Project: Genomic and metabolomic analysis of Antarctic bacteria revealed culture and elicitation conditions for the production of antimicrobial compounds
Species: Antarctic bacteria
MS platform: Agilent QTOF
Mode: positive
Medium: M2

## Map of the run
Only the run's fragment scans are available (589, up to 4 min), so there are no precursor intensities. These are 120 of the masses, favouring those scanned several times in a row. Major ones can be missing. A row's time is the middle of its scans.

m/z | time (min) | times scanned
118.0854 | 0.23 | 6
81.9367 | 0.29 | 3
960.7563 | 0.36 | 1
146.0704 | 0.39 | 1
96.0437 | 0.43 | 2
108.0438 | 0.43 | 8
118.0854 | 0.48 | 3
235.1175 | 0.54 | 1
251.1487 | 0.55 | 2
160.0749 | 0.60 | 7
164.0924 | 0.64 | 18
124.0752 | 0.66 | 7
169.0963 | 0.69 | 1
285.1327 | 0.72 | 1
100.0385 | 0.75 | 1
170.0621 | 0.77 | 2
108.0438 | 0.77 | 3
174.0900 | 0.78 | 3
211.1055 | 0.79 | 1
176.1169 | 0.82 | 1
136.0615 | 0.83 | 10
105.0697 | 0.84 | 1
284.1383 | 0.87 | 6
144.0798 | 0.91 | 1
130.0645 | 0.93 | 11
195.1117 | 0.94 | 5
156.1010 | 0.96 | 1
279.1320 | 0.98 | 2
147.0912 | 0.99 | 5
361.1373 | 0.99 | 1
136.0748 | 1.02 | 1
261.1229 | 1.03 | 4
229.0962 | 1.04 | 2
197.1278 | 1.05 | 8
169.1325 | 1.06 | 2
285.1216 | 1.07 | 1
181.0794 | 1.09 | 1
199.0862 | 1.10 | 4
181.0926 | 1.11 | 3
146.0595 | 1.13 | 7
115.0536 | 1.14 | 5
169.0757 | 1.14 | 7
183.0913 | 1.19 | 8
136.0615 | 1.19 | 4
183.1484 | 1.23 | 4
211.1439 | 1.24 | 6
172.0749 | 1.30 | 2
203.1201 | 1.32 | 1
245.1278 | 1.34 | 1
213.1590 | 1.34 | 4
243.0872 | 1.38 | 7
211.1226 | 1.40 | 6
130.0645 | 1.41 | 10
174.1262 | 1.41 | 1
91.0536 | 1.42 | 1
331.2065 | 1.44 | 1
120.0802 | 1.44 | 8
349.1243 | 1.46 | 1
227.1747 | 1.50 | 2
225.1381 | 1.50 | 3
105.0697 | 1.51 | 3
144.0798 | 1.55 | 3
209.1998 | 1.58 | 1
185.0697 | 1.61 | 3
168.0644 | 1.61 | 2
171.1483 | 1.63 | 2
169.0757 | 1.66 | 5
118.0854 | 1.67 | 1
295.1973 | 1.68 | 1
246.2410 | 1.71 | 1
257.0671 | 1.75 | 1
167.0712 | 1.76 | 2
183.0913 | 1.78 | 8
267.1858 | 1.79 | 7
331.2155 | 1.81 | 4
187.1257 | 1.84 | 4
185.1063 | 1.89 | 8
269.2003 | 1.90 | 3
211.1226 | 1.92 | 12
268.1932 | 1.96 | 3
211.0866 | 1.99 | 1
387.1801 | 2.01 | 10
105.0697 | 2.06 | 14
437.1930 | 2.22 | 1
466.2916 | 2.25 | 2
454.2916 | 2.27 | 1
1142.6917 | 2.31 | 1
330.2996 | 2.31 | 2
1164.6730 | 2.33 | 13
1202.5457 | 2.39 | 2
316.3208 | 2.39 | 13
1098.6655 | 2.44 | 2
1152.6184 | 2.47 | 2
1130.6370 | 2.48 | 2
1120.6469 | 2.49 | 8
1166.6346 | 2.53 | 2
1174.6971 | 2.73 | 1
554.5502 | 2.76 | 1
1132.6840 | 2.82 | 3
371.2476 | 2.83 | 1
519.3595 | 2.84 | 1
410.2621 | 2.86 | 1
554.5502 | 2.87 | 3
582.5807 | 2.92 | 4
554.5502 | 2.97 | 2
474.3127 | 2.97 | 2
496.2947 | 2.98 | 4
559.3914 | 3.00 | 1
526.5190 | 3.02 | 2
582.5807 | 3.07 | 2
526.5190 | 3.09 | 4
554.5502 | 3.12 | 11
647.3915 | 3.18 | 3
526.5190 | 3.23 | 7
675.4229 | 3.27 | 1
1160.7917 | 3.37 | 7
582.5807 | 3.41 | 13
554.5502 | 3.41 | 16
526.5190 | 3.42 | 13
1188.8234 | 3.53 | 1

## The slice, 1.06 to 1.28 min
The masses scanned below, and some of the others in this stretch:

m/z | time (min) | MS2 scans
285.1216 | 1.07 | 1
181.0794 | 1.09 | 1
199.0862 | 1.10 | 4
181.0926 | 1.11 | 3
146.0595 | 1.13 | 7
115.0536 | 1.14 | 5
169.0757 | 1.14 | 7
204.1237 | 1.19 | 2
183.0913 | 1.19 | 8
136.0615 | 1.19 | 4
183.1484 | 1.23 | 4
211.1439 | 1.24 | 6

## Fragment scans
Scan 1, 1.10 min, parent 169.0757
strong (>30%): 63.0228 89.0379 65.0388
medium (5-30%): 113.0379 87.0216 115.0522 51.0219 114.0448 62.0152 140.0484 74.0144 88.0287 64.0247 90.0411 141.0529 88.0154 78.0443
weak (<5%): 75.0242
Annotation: Tentatively Norharman, c1ccc2c(c1)[nH]c1cnccc12 (C11H8N2, [M+H]+).
Possible structures for C11H8N2 [M+H]+ (probability): Norharman, c1ccc2c(c1)[nH]c1cnccc12 0.53; C1=Cc2c[nH]c3cccc(c23)C=N1 0.04; something else 0.43
Fragment ions: 51.0219: C4H3+ (C7H6N2 lost); 63.0228: C5H3+ (C6H6N2 lost); 65.0388: C5H5+ (C6H4N2 lost); 89.0379: C7H5+ (C4H4N2 lost); 113.0379: C9H5+ (C2H4N2 lost); 115.0522: C9H7+ (C2H2N2 lost); 140.0484: C10H6N+ (CH3N lost)

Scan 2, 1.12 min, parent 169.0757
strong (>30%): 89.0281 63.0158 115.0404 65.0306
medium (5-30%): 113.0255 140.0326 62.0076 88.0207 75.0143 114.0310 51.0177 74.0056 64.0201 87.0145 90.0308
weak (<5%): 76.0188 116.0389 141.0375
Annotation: Composition C11H9N2+; not identified further. A better scan would help confirm this. Some main peaks are unassigned, so the spectrum may be mixed.

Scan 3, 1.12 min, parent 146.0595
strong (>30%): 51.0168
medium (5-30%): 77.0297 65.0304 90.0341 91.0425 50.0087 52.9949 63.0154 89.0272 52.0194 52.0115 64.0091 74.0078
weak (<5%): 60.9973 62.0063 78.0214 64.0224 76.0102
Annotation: Composition C9H8NO+; not identified further. Some main peaks are unassigned, so the spectrum may be mixed.

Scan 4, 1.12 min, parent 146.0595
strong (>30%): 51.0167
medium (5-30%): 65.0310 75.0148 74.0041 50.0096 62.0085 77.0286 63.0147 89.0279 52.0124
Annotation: Composition C9H8NO+; not identified further. Some main peaks are unassigned, so the spectrum may be mixed.

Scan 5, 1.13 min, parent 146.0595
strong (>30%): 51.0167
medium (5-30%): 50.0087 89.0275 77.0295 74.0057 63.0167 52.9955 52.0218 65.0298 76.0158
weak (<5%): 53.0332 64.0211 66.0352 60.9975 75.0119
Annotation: Composition C9H8NO+; not identified further. Some main peaks are unassigned, so the spectrum may be mixed.

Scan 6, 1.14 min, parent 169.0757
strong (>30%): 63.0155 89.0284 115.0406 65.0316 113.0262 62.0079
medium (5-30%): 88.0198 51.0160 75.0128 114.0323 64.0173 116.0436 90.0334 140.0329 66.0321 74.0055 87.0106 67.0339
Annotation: Composition C11H9N2+; not identified further. A better scan would help confirm this. Some main peaks are unassigned, so the spectrum may be mixed.

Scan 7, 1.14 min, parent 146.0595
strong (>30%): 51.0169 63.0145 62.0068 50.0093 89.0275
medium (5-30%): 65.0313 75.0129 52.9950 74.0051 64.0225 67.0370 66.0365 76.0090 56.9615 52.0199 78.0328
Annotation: Composition C9H8NO+; not identified further. Some main peaks are unassigned, so the spectrum may be mixed.

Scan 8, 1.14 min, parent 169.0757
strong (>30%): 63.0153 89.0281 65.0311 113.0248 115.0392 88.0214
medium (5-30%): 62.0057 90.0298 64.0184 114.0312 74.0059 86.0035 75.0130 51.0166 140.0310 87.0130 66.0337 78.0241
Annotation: Composition C11H9N2+; not identified further. A better scan would help confirm this. Some main peaks are unassigned, so the spectrum may be mixed.

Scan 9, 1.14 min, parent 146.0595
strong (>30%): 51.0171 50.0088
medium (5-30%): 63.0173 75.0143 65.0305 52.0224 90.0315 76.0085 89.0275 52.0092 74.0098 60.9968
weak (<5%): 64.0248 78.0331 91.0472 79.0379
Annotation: Composition C9H8NO+; not identified further. Some main peaks are unassigned, so the spectrum may be mixed.

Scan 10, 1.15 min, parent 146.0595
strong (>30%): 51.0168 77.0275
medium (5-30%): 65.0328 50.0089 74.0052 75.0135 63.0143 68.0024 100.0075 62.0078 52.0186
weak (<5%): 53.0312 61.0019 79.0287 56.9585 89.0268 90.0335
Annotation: Composition C9H8NO+; not identified further. Some main peaks are unassigned, so the spectrum may be mixed.

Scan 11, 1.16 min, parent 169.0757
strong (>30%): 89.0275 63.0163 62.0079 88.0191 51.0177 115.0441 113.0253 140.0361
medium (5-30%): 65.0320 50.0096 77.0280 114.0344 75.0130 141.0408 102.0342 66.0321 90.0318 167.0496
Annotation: Composition C11H9N2+; not identified further. A better scan would help confirm this.

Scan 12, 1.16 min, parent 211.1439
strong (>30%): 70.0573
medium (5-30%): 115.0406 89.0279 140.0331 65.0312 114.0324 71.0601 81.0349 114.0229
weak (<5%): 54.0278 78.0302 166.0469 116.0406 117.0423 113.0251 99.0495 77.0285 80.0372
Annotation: Ion formula probably C11H19N2O2+. A better scan would help confirm this. Some main peaks are unassigned, so the spectrum may be mixed.

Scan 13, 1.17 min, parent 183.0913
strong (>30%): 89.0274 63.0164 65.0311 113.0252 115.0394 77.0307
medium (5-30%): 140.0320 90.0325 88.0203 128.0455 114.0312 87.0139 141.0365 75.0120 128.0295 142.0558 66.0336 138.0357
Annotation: Ion formula probably C12H11N2+. A better scan would help confirm this. Some main peaks are unassigned, so the spectrum may be mixed.

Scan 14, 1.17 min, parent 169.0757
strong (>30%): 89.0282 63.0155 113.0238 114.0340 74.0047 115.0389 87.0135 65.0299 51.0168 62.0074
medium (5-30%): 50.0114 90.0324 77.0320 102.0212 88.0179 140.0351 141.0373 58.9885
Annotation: Composition C11H9N2+; not identified further. A better scan would help confirm this. Some main peaks are unassigned, so the spectrum may be mixed.

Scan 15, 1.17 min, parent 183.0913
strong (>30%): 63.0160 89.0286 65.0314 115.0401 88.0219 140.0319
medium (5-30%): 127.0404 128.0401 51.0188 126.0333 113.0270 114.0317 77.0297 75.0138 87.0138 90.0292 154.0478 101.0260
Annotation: Ion formula probably C12H11N2+. A better scan would help confirm this. Some main peaks are unassigned, so the spectrum may be mixed.

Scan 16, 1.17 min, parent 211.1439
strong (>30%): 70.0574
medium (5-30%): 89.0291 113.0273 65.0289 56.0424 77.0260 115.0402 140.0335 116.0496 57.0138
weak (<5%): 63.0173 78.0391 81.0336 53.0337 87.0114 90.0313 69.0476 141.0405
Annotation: Ion formula probably C11H19N2O2+. A better scan would help confirm this. Some main peaks are unassigned, so the spectrum may be mixed.

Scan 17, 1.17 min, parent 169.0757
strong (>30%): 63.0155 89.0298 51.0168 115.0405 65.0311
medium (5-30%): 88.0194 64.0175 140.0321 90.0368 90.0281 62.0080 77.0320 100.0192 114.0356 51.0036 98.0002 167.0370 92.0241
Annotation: Composition C11H9N2+; not identified further. A better scan would help confirm this. Some main peaks are unassigned, so the spectrum may be mixed.

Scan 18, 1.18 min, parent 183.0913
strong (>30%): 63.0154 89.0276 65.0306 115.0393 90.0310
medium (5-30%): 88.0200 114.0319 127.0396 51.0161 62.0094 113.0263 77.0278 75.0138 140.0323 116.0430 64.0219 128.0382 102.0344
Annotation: Ion formula probably C12H11N2+. A better scan would help confirm this. Some main peaks are unassigned, so the spectrum may be mixed.

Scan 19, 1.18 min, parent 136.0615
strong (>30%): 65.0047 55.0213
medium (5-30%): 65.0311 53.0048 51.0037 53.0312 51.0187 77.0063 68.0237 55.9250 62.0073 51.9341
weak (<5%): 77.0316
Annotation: Ion formula probably C5H6N5+. Some main peaks are unassigned, so the spectrum may be mixed.

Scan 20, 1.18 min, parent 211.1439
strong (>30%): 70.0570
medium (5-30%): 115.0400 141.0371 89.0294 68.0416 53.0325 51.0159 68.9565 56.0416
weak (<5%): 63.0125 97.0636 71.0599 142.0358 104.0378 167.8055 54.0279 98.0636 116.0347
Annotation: Ion formula probably C11H19N2O2+. A better scan would help confirm this. Some main peaks are unassigned, so the spectrum may be mixed.

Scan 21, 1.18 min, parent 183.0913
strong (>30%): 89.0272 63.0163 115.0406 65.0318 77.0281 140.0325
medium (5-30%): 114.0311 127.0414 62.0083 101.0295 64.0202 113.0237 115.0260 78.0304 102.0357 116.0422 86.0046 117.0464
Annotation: Ion formula probably C12H11N2+. A better scan would help confirm this. Some main peaks are unassigned, so the spectrum may be mixed.

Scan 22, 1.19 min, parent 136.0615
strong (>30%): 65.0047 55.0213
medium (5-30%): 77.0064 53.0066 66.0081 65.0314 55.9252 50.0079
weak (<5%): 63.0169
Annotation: Ion formula probably C5H6N5+. A better scan would help confirm this. Some main peaks are unassigned, so the spectrum may be mixed.

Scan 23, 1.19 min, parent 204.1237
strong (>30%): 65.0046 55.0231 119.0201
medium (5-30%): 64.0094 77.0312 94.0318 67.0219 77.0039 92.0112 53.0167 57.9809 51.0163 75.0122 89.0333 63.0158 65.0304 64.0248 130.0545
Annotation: Ion formula probably C10H14N5+. A better scan would help confirm this. Some main peaks are unassigned, so the spectrum may be mixed.

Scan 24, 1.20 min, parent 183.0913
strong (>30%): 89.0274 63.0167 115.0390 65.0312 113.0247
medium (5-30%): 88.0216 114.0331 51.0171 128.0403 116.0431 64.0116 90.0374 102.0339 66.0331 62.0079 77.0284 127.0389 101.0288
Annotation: Ion formula probably C12H11N2+. A better scan would help confirm this. Some main peaks are unassigned, so the spectrum may be mixed.

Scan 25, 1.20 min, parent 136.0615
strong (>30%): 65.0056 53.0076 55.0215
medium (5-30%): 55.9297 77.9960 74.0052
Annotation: Ion formula probably C5H6N5+. A better scan would help confirm this. Some main peaks are unassigned, so the spectrum may be mixed.

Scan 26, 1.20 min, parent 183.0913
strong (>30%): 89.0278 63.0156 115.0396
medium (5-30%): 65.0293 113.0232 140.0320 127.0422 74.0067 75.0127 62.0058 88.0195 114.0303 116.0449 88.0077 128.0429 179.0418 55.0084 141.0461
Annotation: Ion formula probably C12H11N2+. A better scan would help confirm this. Some main peaks are unassigned, so the spectrum may be mixed.

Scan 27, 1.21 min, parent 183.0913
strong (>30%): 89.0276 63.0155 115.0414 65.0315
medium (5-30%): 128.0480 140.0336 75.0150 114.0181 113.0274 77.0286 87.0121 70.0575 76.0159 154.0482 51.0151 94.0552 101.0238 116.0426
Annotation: Composition C12H11N2+; not identified further. A better scan would help confirm this. Some main peaks are unassigned, so the spectrum may be mixed.

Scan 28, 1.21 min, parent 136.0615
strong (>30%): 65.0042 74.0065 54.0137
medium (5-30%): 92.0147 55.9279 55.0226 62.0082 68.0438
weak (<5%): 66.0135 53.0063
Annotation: Ion formula probably C5H6N5+. Some main peaks are unassigned, so the spectrum may be mixed.

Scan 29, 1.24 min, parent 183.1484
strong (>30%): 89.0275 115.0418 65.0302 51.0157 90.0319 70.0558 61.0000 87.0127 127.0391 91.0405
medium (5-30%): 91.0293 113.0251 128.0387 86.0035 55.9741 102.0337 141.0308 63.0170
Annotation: Ion formula probably C10H19N2O+. A better scan would help confirm this. Some main peaks are unassigned, so the spectrum may be mixed.

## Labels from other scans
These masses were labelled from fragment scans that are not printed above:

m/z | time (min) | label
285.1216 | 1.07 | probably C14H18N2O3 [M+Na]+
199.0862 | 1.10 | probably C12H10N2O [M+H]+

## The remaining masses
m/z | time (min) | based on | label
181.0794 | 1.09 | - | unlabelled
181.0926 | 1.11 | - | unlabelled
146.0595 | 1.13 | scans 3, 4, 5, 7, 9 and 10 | probably C9H8NO+ (the spectrum may be mixed)
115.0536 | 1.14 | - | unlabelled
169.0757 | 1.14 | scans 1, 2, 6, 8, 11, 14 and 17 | tentatively Norharman, C11H8N2 [M+H]+
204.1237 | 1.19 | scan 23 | tentatively C10H14N5+ (the spectrum may be mixed)
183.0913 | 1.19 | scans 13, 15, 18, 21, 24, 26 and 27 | tentatively C12H11N2+ (the spectrum may be mixed)
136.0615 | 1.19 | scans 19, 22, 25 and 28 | tentatively C5H6N5+ (the spectrum may be mixed)
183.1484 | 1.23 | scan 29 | tentatively C10H19N2O+ (the spectrum may be mixed)
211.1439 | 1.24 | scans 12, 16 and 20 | tentatively C11H19N2O2+ (the spectrum may be mixed)